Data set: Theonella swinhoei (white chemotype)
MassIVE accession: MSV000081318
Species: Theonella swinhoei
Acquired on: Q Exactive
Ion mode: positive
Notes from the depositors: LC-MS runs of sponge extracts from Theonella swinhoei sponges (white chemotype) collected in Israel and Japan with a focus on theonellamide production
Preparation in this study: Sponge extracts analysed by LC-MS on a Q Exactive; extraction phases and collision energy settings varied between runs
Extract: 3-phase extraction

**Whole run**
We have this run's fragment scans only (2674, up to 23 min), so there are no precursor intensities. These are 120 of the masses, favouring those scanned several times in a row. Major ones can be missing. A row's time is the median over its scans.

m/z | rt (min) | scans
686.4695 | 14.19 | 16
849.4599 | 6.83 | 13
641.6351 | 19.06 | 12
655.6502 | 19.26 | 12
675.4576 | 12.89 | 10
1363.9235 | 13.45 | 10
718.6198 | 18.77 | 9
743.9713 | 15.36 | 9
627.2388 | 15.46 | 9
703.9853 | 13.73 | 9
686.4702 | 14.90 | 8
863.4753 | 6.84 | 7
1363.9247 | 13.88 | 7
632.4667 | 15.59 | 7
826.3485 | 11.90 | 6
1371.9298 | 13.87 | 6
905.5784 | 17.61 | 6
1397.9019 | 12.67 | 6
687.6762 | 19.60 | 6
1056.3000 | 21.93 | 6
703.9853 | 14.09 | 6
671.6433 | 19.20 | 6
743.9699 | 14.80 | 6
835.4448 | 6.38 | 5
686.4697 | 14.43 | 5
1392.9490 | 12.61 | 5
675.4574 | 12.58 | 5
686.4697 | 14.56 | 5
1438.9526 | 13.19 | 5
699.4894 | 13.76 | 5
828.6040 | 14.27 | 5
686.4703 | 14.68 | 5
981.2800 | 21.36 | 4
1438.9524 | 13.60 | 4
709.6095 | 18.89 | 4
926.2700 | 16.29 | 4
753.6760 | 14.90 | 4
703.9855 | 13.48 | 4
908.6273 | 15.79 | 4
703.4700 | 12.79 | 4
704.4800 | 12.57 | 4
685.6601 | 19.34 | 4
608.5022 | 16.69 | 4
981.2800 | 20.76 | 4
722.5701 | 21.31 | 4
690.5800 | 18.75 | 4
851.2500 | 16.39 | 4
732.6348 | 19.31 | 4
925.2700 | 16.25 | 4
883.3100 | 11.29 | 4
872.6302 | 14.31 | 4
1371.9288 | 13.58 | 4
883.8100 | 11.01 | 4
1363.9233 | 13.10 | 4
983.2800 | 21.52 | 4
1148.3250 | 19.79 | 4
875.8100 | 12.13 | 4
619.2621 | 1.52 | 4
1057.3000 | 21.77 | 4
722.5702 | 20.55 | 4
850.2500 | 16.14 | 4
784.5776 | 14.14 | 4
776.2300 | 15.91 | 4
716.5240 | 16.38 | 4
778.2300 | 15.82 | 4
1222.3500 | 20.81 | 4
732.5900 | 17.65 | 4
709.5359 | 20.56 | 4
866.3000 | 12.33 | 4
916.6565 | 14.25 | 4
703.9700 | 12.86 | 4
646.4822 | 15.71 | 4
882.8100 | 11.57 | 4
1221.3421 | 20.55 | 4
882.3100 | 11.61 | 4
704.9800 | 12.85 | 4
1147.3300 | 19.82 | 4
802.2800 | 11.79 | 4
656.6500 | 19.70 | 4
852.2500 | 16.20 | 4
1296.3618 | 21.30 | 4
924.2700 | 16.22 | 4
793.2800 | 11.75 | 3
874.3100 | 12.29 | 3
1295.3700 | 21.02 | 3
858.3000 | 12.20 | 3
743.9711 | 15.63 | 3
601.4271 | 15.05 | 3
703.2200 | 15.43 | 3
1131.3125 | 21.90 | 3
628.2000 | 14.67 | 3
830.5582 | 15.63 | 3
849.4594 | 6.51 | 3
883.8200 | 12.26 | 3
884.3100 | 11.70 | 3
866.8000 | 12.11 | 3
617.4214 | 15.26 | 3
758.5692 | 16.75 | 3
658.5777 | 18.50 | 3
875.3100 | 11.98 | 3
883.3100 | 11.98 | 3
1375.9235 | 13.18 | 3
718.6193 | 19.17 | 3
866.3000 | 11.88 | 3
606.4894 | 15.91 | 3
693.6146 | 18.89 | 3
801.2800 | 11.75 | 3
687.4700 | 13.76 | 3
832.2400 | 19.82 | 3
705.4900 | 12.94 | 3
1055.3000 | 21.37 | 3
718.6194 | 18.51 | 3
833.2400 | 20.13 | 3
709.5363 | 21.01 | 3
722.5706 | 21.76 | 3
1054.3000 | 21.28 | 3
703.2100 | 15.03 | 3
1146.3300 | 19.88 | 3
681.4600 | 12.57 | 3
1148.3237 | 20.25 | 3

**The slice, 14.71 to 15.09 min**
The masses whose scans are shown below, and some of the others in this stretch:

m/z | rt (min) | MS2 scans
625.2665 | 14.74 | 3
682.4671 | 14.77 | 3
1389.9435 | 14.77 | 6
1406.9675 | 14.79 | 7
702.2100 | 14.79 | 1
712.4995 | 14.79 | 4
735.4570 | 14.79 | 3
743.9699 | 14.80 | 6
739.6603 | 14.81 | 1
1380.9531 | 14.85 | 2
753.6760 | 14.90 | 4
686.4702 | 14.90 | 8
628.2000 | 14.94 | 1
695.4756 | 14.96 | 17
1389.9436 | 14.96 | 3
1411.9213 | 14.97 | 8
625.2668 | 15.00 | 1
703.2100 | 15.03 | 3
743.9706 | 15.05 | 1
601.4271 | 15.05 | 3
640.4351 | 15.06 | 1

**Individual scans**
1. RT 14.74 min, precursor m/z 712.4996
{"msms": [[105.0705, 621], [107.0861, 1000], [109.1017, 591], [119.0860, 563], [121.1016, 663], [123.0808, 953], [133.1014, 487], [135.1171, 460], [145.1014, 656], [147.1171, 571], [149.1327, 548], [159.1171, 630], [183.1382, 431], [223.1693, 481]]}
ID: Ion C39H70NO10+, likely [M+NH4]+ of C39H66O10; structure open. A better scan would help confirm this.
Peak assignments:
  105.0705 C8H9+
  107.0861 C8H11+
  109.1017 C8H13+
  119.0860 C9H11+
  123.0808 C8H11O+
  133.1014 C10H13+
  135.1171 C10H15+
  145.1014 C11H13+
  147.1171 C11H15+
  149.1327 C11H17+
  159.1171 C12H15+
  183.1382 C11H19O2+
  223.1693 C14H23O2+
Chance of each structure for C39H66O10 [M+NH4]+:
  0.06 COC1CC(CC2CCC(C)C(C(C)C(=O)O)O2)OC2(OC(C)(C3CCC(C)(C4OC(C5OC(O)C(C)CC5C)CC4C)O3)CC2C)C1C
  0.04 COC1CC(C)OC(CCC(C)C(O)C(C)C2OC(=O)C=CC(C)=CCC(O)CC3C=CCC(CC(OC)C(C)C(O)CC(O)C2C)O3)C1
  0.90 something else

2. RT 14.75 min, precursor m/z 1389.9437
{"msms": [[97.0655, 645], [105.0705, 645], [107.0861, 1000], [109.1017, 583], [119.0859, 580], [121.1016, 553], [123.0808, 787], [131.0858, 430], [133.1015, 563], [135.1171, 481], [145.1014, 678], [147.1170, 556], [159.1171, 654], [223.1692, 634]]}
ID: [M+H]+ of C78H132O20; a weak lead is COC1CC(C)OC(CCC(C)C(O)C(C)C2OC(=O)C=CC(C)=CCC(O)CC3C=CCC(CC(OC)C(C)C(O)CC(O)C(C)C(C(C)C(O)C(C)CCC4CC(OC)CC(C)O4)OC(=O)C=CC(C)=CCC(O)CC4C=CC(CO4)CC(OC)C(C)C(O)CC(O)C2C)O3)C1 or something close to it.
Peak assignments:
  97.0655 C6H9O+
  105.0705 C8H9+
  107.0861 C8H11+
  109.1017 C8H13+
  119.0859 C9H11+
  123.0808 C8H11O+
  131.0858 C10H11+
  133.1015 C10H13+
  135.1171 C10H15+
  145.1014 C11H13+
  147.1170 C11H15+
  159.1171 C12H15+
  223.1692 C14H23O2+

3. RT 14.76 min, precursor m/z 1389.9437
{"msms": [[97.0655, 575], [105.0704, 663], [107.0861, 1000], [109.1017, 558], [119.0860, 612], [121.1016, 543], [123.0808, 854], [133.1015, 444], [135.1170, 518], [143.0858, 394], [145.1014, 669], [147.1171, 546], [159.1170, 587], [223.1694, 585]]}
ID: [M+H]+ of C78H132O20; a weak lead is COC1CC(C)OC(CCC(C)C(O)C(C)C2OC(=O)C=CC(C)=CCC(O)CC3C=CCC(CC(OC)C(C)C(O)CC(O)C(C)C(C(C)C(O)C(C)CCC4CC(OC)CC(C)O4)OC(=O)C=CC(C)=CCC(O)CC4C=CC(CO4)CC(OC)C(C)C(O)CC(O)C2C)O3)C1 or something close to it.
Peak assignments:
  97.0655 C6H9O+
  105.0704 C8H9+
  107.0861 C8H11+
  109.1017 C8H13+
  119.0860 C9H11+
  123.0808 C8H11O+
  133.1015 C10H13+
  135.1170 C10H15+
  143.0858 C11H11+
  145.1014 C11H13+
  147.1171 C11H15+
  159.1170 C12H15+
  223.1694 C14H23O2+

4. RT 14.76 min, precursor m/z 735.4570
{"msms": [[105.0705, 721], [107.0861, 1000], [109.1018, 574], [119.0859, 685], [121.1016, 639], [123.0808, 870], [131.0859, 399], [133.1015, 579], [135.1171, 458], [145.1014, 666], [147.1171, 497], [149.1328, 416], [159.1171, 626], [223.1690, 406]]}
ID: Small ions: 159.1171 C12H15+, 149.1328 C11H17+, 147.1171 C11H15+, 145.1014 C11H13+, 135.1171 C10H15+, 133.1015 C10H13+, 131.0859 C10H11+, 123.0808 C8H11O+, 119.0859 C9H11+, 109.1018 C8H13+, 107.0861 C8H11+, 105.0705 C8H9+.

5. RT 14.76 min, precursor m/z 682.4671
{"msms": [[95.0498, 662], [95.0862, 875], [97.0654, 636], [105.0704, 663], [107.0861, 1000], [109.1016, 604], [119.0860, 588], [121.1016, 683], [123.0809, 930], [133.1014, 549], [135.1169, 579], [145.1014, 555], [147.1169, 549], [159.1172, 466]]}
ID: Formula candidates: C41H64NO7+ 0.56. If right, neutral C41H63NO7, [M+H]+. Under C41H64NO7+: peaks explained: 159.1172 C12H15+, 147.1169 C11H15+, 145.1014 C11H13+, 135.1169 C10H15+, 133.1014 C10H13+, 123.0809 C8H11O+, 119.0860 C9H11+, 109.1016 C8H13+, 107.0861 C8H11+, 105.0704 C8H9+, 97.0654 C6H9O+, 95.0862 C7H11+, 95.0498 C6H7O+.

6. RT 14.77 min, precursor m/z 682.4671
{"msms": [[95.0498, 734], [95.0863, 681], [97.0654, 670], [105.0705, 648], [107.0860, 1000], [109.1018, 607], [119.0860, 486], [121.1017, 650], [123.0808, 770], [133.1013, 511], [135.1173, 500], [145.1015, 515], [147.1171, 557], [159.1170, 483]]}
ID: Formula candidates: C41H64NO7+ 0.57. If right, neutral C41H63NO7, [M+H]+. Under C41H64NO7+: assigned product ions: 159.1170 C12H15+, 147.1171 C11H15+, 145.1015 C11H13+, 135.1173 C10H15+, 133.1013 C10H13+, 123.0808 C8H11O+, 119.0860 C9H11+, 109.1018 C8H13+, 107.0860 C8H11+, 105.0705 C8H9+, 97.0654 C6H9O+, 95.0863 C7H11+, 95.0498 C6H7O+.

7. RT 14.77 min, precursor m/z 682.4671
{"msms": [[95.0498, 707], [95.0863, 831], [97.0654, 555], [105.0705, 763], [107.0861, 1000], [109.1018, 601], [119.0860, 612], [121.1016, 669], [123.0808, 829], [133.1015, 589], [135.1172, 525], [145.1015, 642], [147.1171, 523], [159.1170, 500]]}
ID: Formula candidates: C41H64NO7+ 0.50. Small ions: 159.1170 C12H15+, 147.1171 C11H15+, 145.1015 C11H13+, 135.1172 C10H15+, 133.1015 C10H13+, 123.0808 C8H11O+, 119.0860 C9H11+, 109.1018 C8H13+, 107.0861 C8H11+, 105.0705 C8H9+, 97.0654 C6H9O+, 95.0863 C7H11+, 95.0498 C6H7O+.

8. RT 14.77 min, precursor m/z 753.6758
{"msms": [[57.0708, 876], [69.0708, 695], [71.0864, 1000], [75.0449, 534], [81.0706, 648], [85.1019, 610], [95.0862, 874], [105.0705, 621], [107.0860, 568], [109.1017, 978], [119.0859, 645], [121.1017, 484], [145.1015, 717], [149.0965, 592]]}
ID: Formula candidates: C50H89O4+ 0.87. If right, neutral C50H88O4, [M+H]+. Under C50H89O4+: fragment formulas: 149.0965 C10H13O+, 145.1015 C11H13+, 119.0859 C9H11+, 109.1017 C8H13+, 107.0860 C8H11+, 105.0705 C8H9+, 95.0862 C7H11+, 85.1019 C6H13+, 81.0706 C6H9+, 75.0449 C3H7O2+, 71.0864 C5H11+, 69.0708 C5H9+, 57.0708 C4H9+.

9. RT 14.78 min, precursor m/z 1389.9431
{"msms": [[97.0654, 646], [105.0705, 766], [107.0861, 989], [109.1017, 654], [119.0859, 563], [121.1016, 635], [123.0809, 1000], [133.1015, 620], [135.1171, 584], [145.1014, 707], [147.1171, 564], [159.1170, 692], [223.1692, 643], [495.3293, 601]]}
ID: [M+H]+ of C78H132O20; a weak lead is COC1CC(C)OC(CCC(C)C(O)C(C)C2OC(=O)C=CC(C)=CCC(O)CC3C=CCC(CC(OC)C(C)C(O)CC(O)C(C)C(C(C)C(O)C(C)CCC4CC(OC)CC(C)O4)OC(=O)C=CC(C)=CCC(O)CC4C=CC(CO4)CC(OC)C(C)C(O)CC(O)C2C)O3)C1 or something close to it.
Peak assignments:
  97.0654 C6H9O+
  105.0705 C8H9+
  107.0861 C8H11+
  109.1017 C8H13+
  119.0859 C9H11+
  123.0809 C8H11O+
  133.1015 C10H13+
  135.1171 C10H15+
  145.1014 C11H13+
  147.1171 C11H15+
  159.1170 C12H15+
  223.1692 C14H23O2+
  495.3293 C35H43O2+

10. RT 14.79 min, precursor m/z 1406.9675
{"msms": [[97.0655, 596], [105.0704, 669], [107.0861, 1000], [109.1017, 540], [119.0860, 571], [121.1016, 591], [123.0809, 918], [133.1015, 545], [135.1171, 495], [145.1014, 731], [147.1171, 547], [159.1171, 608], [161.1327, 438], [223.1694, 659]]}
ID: Ion C78H136NO20+, likely [M+NH4]+ of C78H132O20; structure open.
Peak assignments:
  97.0655 C6H9O+
  105.0704 C8H9+
  107.0861 C8H11+
  109.1017 C8H13+
  119.0860 C9H11+
  123.0809 C8H11O+
  133.1015 C10H13+
  135.1171 C10H15+
  145.1014 C11H13+
  147.1171 C11H15+
  159.1171 C12H15+
  161.1327 C12H17+
  223.1694 C14H23O2+
Chance of each structure for C78H132O20 [M+NH4]+:
  0.07 Swinholide A, COC1CC(C)OC(CCC(C)C(O)C(C)C2OC(=O)C=CC(C)=CCC(O)CC3C=CCC(CC(OC)C(C)C(O)CC(O)C(C)C(C(C)C(O)C(C)CCC4CC(OC)CC(C)O4)OC(=O)C=CC(C)=CCC(O)CC4C=CCC(CC(OC)C(C)C(O)CC(O)C2C)O4)O3)C1
  0.04 COC1CC(C)OC(CCC(C)C(O)C(C)C(O)C(C)C2CC(O)C(C)C(OC)CC3CC=CC(CC(O)CC=C(C)C=CC(=O)OC(C(C)CCC4CC(OC)CC(C)O4)C(C)C(O)C(C)C(O)CC(O)C(C)C(OC)CC4CC=CC(CC(O)CC=C(C)C=CC(=O)O2)O4)O3)C1
  0.89 something else

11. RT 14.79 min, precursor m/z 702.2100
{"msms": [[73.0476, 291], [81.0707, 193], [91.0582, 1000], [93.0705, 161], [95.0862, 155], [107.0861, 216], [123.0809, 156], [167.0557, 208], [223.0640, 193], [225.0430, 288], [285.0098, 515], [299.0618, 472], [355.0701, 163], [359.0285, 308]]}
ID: Reads as siloxane background ion.

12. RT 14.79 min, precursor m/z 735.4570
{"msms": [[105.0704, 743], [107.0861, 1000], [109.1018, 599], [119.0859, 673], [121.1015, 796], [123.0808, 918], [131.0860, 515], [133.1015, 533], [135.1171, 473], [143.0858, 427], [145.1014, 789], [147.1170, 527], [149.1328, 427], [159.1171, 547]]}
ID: Formula candidates: C43H63N2O8+ 0.09. Small ions: 159.1171 C12H15+, 149.1328 C11H17+, 147.1170 C11H15+, 145.1014 C11H13+, 143.0858 C11H11+, 135.1171 C10H15+, 133.1015 C10H13+, 131.0860 C10H11+, 123.0808 C8H11O+, 119.0859 C9H11+, 109.1018 C8H13+, 107.0861 C8H11+, 105.0704 C8H9+.

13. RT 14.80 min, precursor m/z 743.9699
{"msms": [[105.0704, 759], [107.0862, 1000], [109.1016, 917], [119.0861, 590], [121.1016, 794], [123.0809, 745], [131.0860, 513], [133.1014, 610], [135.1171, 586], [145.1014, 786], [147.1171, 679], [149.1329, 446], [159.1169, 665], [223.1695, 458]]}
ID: Small ions: 159.1169 C12H15+, 149.1329 C11H17+, 147.1171 C11H15+, 145.1014 C11H13+, 135.1171 C10H15+, 133.1014 C10H13+, 131.0860 C10H11+, 123.0809 C8H11O+, 119.0861 C9H11+, 109.1016 C8H13+, 107.0862 C8H11+, 105.0704 C8H9+.

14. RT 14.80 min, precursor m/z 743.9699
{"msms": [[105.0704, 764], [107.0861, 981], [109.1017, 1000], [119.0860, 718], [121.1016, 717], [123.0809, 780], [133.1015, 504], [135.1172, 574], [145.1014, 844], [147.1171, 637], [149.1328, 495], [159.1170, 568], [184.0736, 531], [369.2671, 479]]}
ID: Small ions: 159.1170 C12H15+, 149.1328 C11H17+, 147.1171 C11H15+, 145.1014 C11H13+, 135.1172 C10H15+, 133.1015 C10H13+, 123.0809 C8H11O+, 119.0860 C9H11+, 109.1017 C8H13+, 107.0861 C8H11+, 105.0704 C8H9+.

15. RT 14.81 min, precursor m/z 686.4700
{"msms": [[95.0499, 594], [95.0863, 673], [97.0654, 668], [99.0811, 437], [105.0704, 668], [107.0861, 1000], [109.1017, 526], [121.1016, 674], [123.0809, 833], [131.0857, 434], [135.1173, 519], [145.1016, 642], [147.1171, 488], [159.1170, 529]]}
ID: Small ions: 159.1170 C12H15+, 147.1171 C11H15+, 145.1016 C11H13+, 135.1173 C10H15+, 131.0857 C10H11+, 123.0809 C8H11O+, 109.1017 C8H13+, 107.0861 C8H11+, 105.0704 C8H9+, 99.0811 C6H11O+, 97.0654 C6H9O+, 95.0863 C7H11+, 95.0499 C6H7O+.

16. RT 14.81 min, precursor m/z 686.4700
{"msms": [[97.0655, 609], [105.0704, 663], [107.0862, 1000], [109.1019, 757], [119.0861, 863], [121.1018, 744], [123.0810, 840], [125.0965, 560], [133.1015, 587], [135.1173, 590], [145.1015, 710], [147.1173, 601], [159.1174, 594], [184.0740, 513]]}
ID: Small ions: 159.1174 C12H15+, 147.1173 C11H15+, 145.1015 C11H13+, 135.1173 C10H15+, 133.1015 C10H13+, 125.0965 C8H13O+, 123.0810 C8H11O+, 119.0861 C9H11+, 109.1019 C8H13+, 107.0862 C8H11+, 105.0704 C8H9+, 97.0655 C6H9O+.

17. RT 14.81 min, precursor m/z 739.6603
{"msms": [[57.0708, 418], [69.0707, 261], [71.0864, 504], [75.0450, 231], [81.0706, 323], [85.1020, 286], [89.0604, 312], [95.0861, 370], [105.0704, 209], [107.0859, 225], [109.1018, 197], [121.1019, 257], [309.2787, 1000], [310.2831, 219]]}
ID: Small ions: 109.1018 C8H13+, 107.0859 C8H11+, 105.0704 C8H9+, 95.0861 C7H11+, 89.0604 C4H9O2+, 85.1020 C6H13+, 81.0706 C6H9+, 75.0450 C3H7O2+, 71.0864 C5H11+, 69.0707 C5H9+.

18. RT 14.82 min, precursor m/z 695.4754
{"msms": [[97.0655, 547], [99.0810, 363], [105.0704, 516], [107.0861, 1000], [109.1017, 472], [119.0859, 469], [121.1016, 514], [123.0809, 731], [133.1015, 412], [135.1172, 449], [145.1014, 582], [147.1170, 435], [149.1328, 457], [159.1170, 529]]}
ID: Formula candidates: C39H67O10+ 0.13. Small ions: 159.1170 C12H15+, 149.1328 C11H17+, 147.1170 C11H15+, 145.1014 C11H13+, 135.1172 C10H15+, 133.1015 C10H13+, 123.0809 C8H11O+, 119.0859 C9H11+, 109.1017 C8H13+, 107.0861 C8H11+, 105.0704 C8H9+, 99.0810 C6H11O+, 97.0655 C6H9O+.

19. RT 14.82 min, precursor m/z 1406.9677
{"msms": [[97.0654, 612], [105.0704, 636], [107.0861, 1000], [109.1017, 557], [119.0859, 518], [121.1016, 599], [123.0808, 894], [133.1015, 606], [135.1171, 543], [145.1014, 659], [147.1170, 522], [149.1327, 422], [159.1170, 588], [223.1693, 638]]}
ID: Ion C78H136NO20+, likely [M+NH4]+ of C78H132O20; structure open.
Peak assignments:
  97.0654 C6H9O+
  105.0704 C8H9+
  107.0861 C8H11+
  109.1017 C8H13+
  119.0859 C9H11+
  123.0808 C8H11O+
  133.1015 C10H13+
  135.1171 C10H15+
  145.1014 C11H13+
  147.1170 C11H15+
  149.1327 C11H17+
  159.1170 C12H15+
  223.1693 C14H23O2+
Chance of each structure for C78H132O20 [M+NH4]+:
  0.07 Swinholide A, COC1CC(C)OC(CCC(C)C(O)C(C)C2OC(=O)C=CC(C)=CCC(O)CC3C=CCC(CC(OC)C(C)C(O)CC(O)C(C)C(C(C)C(O)C(C)CCC4CC(OC)CC(C)O4)OC(=O)C=CC(C)=CCC(O)CC4C=CCC(CC(OC)C(C)C(O)CC(O)C2C)O4)O3)C1
  0.04 COC1CC(C)OC(CCC(C)C(O)C(C)C(O)C(C)C2CC(O)C(C)C(OC)CC3CC=CC(CC(O)CC=C(C)C=CC(=O)OC(C(C)CCC4CC(OC)CC(C)O4)C(C)C(O)C(C)C(O)CC(O)C(C)C(OC)CC4CC=CC(CC(O)CC=C(C)C=CC(=O)O2)O4)O3)C1
  0.89 something else

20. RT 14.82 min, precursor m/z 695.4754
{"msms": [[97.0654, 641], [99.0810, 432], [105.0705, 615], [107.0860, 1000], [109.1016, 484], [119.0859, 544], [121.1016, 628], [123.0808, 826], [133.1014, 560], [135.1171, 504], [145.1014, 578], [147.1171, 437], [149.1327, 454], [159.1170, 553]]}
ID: Formula candidates: C39H67O10+ 0.13. Small ions: 159.1170 C12H15+, 149.1327 C11H17+, 147.1171 C11H15+, 145.1014 C11H13+, 135.1171 C10H15+, 133.1014 C10H13+, 123.0808 C8H11O+, 119.0859 C9H11+, 109.1016 C8H13+, 107.0860 C8H11+, 105.0705 C8H9+, 99.0810 C6H11O+, 97.0654 C6H9O+.

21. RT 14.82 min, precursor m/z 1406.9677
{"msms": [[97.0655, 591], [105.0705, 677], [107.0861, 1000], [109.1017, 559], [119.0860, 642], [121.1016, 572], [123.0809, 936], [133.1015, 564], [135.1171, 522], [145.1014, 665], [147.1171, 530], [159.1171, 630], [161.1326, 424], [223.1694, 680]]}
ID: Ion C78H136NO20+, likely [M+NH4]+ of C78H132O20; structure open.
Peak assignments:
  97.0655 C6H9O+
  105.0705 C8H9+
  107.0861 C8H11+
  109.1017 C8H13+
  119.0860 C9H11+
  123.0809 C8H11O+
  133.1015 C10H13+
  135.1171 C10H15+
  145.1014 C11H13+
  147.1171 C11H15+
  159.1171 C12H15+
  161.1326 C12H17+
  223.1694 C14H23O2+
Chance of each structure for C78H132O20 [M+NH4]+:
  0.07 Swinholide A, COC1CC(C)OC(CCC(C)C(O)C(C)C2OC(=O)C=CC(C)=CCC(O)CC3C=CCC(CC(OC)C(C)C(O)CC(O)C(C)C(C(C)C(O)C(C)CCC4CC(OC)CC(C)O4)OC(=O)C=CC(C)=CCC(O)CC4C=CCC(CC(OC)C(C)C(O)CC(O)C2C)O4)O3)C1
  0.04 COC1CC(C)OC(CCC(C)C(O)C(C)C(O)C(C)C2CC(O)C(C)C(OC)CC3CC=CC(CC(O)CC=C(C)C=CC(=O)OC(C(C)CCC4CC(OC)CC(C)O4)C(C)C(O)C(C)C(O)CC(O)C(C)C(OC)CC4CC=CC(CC(O)CC=C(C)C=CC(=O)O2)O4)O3)C1
  0.89 something else

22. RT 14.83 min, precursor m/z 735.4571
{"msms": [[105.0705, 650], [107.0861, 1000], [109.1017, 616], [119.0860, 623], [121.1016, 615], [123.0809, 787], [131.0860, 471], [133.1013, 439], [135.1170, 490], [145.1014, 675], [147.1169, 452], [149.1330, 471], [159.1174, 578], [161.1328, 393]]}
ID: Small ions: 161.1328 C12H17+, 159.1174 C12H15+, 149.1330 C11H17+, 147.1169 C11H15+, 145.1014 C11H13+, 135.1170 C10H15+, 133.1013 C10H13+, 131.0860 C10H11+, 123.0809 C8H11O+, 119.0860 C9H11+, 109.1017 C8H13+, 107.0861 C8H11+, 105.0705 C8H9+.

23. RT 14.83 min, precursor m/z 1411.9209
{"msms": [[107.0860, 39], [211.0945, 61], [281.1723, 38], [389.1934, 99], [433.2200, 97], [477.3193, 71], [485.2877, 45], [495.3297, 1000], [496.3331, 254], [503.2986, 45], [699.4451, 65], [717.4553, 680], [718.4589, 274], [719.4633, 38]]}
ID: Best ion formula, uncertain: C78H132NaO20+.

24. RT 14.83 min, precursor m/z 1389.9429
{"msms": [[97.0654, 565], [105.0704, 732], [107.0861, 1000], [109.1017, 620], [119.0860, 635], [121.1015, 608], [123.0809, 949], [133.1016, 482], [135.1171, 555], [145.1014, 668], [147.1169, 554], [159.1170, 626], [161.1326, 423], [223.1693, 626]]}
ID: [M+H]+ of C78H132O20; a weak lead is COC1CC(C)OC(CCC(C)C(O)C(C)C2OC(=O)C=CC(C)=CCC(O)CC3C=CCC(CC(OC)C(C)C(O)CC(O)C(C)C(C(C)C(O)C(C)CCC4CC(OC)CC(C)O4)OC(=O)C=CC(C)=CCC(O)CC4C=CC(CO4)CC(OC)C(C)C(O)CC(O)C2C)O3)C1 or something close to it.
Peak assignments:
  97.0654 C6H9O+
  105.0704 C8H9+
  107.0861 C8H11+
  109.1017 C8H13+
  119.0860 C9H11+
  123.0809 C8H11O+
  133.1016 C10H13+
  135.1171 C10H15+
  145.1014 C11H13+
  147.1169 C11H15+
  159.1170 C12H15+
  161.1326 C12H17+
  223.1693 C14H23O2+

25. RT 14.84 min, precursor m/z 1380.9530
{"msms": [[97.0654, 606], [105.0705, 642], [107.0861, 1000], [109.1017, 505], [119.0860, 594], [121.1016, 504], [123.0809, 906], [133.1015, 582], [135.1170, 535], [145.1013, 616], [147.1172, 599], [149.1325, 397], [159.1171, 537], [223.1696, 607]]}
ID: Ion C76H134NO20+, likely [M+NH4]+ of C76H130O20; structure open.
Peak assignments:
  97.0654 C6H9O+
  105.0705 C8H9+
  107.0861 C8H11+
  109.1017 C8H13+
  119.0860 C9H11+
  123.0809 C8H11O+
  133.1015 C10H13+
  135.1170 C10H15+
  145.1013 C11H13+
  147.1172 C11H15+
  149.1325 C11H17+
  159.1171 C12H15+
  223.1696 C14H23O2+

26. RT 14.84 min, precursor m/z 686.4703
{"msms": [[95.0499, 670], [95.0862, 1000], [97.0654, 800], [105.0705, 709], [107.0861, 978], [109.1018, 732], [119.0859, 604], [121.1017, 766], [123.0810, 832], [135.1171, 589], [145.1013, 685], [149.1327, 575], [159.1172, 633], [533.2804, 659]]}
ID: Small ions: 159.1172 C12H15+, 149.1327 C11H17+, 145.1013 C11H13+, 135.1171 C10H15+, 123.0810 C8H11O+, 119.0859 C9H11+, 109.1018 C8H13+, 107.0861 C8H11+, 105.0705 C8H9+, 97.0654 C6H9O+, 95.0862 C7H11+, 95.0499 C6H7O+.

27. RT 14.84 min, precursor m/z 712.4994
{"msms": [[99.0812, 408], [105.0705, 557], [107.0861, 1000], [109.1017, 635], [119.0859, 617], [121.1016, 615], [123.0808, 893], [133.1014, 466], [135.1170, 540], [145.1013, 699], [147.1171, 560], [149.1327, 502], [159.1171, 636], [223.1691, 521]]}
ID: Ion C39H70NO10+, likely [M+NH4]+ of C39H66O10; structure open. A better scan would help confirm this.
Peak assignments:
  99.0812 C6H11O+
  105.0705 C8H9+
  107.0861 C8H11+
  109.1017 C8H13+
  119.0859 C9H11+
  123.0808 C8H11O+
  133.1014 C10H13+
  135.1170 C10H15+
  145.1013 C11H13+
  147.1171 C11H15+
  149.1327 C11H17+
  159.1171 C12H15+

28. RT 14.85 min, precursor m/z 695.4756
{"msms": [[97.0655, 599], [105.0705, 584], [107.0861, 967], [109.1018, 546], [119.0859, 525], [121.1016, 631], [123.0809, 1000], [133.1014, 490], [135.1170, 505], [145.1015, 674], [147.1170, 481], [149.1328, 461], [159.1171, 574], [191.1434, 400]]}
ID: Formula candidates: C38H68N2O7P+ 0.21; C39H67O10+ 0.11. Small ions: 159.1171 C12H15+, 149.1328 C11H17+, 147.1170 C11H15+, 145.1015 C11H13+, 135.1170 C10H15+, 133.1014 C10H13+, 123.0809 C8H11O+, 119.0859 C9H11+, 109.1018 C8H13+, 107.0861 C8H11+, 105.0705 C8H9+, 97.0655 C6H9O+.

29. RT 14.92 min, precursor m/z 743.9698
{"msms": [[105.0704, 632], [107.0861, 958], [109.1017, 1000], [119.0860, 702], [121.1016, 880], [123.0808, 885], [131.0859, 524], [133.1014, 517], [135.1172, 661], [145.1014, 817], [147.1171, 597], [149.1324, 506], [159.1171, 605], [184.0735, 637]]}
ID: Small ions: 159.1171 C12H15+, 149.1324 C11H17+, 147.1171 C11H15+, 145.1014 C11H13+, 135.1172 C10H15+, 133.1014 C10H13+, 131.0859 C10H11+, 123.0808 C8H11O+, 119.0860 C9H11+, 109.1017 C8H13+, 107.0861 C8H11+, 105.0704 C8H9+.

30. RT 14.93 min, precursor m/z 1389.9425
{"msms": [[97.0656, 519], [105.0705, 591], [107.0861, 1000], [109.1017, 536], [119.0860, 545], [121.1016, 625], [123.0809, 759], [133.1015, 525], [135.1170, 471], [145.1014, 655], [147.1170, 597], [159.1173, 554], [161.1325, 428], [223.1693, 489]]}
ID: [M+H]+ of C78H132O20; a weak lead is COC1CC(C)OC(CCC(C)C(O)C(C)C2OC(=O)C=CC(C)=CCC(O)CC3C=CCC(CC(OC)C(C)C(O)CC(O)C(C)C(C(C)C(O)C(C)CCC4CC(OC)CC(C)O4)OC(=O)C=CC(C)=CCC(O)CC4C=CC(CO4)CC(OC)C(C)C(O)CC(O)C2C)O3)C1 or something close to it.
Peak assignments:
  97.0656 C6H9O+
  105.0705 C8H9+
  107.0861 C8H11+
  109.1017 C8H13+
  119.0860 C9H11+
  123.0809 C8H11O+
  133.1015 C10H13+
  135.1170 C10H15+
  145.1014 C11H13+
  147.1170 C11H15+
  159.1173 C12H15+
  161.1325 C12H17+
  223.1693 C14H23O2+

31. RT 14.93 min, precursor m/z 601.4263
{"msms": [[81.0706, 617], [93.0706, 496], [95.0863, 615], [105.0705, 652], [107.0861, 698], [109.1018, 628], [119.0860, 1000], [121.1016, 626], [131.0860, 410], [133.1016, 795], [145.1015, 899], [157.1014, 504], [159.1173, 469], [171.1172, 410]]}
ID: Composition C40H57O4+; not identified further. Likely class: Prenol lipids.
Peak assignments:
  81.0706 C6H9+
  93.0706 C7H9+
  95.0863 C7H11+
  105.0705 C8H9+
  107.0861 C8H11+
  109.1018 C8H13+
  119.0860 C9H11+
  131.0860 C10H11+
  133.1016 C10H13+
  145.1015 C11H13+
  157.1014 C12H13+
  159.1173 C12H15+
  171.1172 C13H15+

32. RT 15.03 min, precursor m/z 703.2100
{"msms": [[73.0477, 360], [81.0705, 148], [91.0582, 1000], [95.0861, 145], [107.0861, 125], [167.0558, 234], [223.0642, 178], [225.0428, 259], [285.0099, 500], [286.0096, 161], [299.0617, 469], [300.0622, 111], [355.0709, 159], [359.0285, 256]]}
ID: Reads as siloxane background ion.

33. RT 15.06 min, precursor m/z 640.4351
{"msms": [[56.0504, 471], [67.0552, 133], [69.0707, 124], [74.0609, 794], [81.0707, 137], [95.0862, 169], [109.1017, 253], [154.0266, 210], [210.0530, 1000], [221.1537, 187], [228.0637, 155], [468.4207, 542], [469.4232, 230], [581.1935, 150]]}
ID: Formula candidates: C35H63NO7P+ 0.35. Small ions: 109.1017 C8H13+, 95.0862 C7H11+, 81.0707 C6H9+, 74.0609 C3H8NO+, 69.0707 C5H9+, 67.0552 C5H7+.

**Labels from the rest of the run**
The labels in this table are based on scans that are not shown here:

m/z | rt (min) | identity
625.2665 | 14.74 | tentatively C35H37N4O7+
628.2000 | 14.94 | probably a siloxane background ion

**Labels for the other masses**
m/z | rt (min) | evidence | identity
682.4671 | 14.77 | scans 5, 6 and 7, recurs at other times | not assigned (perhaps background, or a peak's tail)
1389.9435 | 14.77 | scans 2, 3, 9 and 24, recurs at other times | tentatively COC1CC(C)OC(CCC(C)C(O)C(C)C2OC(=O)C=CC(C)=CCC(O)CC3C=CCC(CC(OC)C(C)C(O)CC(O)C(C)C(C(C)C(O)C(C)CCC4CC(OC)CC(C)O4)OC(=O)C=CC(C)=CCC(O)CC4C=CC(CO4)CC(OC)C(C)C(O)CC(O)C2C)O3)C1 or an isomer, C78H132O20 [M+H]+ (perhaps background, or a peak's tail)
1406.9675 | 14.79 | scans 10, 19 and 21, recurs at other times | probably C78H132O20 [M+NH4]+ (perhaps background, or a peak's tail)
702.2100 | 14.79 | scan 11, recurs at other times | probably a siloxane background ion (perhaps background, or a peak's tail)
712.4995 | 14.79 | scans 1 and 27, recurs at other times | probably C39H66O10 [M+NH4]+ (perhaps background, or a peak's tail)
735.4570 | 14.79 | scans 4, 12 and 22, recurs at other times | not assigned (perhaps background, or a peak's tail)
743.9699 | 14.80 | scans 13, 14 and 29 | not assigned
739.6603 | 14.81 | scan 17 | not assigned
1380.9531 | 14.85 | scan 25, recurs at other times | probably C76H130O20 [M+NH4]+ (perhaps background, or a peak's tail)
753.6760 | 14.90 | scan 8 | not assigned
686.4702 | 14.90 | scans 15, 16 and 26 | not assigned
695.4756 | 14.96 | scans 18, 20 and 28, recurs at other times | not assigned (perhaps background, or a peak's tail)
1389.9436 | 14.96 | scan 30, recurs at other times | tentatively COC1CC(C)OC(CCC(C)C(O)C(C)C2OC(=O)C=CC(C)=CCC(O)CC3C=CCC(CC(OC)C(C)C(O)CC(O)C(C)C(C(C)C(O)C(C)CCC4CC(OC)CC(C)O4)OC(=O)C=CC(C)=CCC(O)CC4C=CC(CO4)CC(OC)C(C)C(O)CC(O)C2C)O3)C1 or an isomer, C78H132O20 [M+H]+ (perhaps background, or a peak's tail)
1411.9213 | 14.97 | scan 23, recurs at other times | tentatively C78H132NaO20+ (perhaps background, or a peak's tail)
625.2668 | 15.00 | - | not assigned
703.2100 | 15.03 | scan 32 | probably a siloxane background ion
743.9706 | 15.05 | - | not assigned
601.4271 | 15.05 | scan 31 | C40H57O4+
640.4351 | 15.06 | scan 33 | not assigned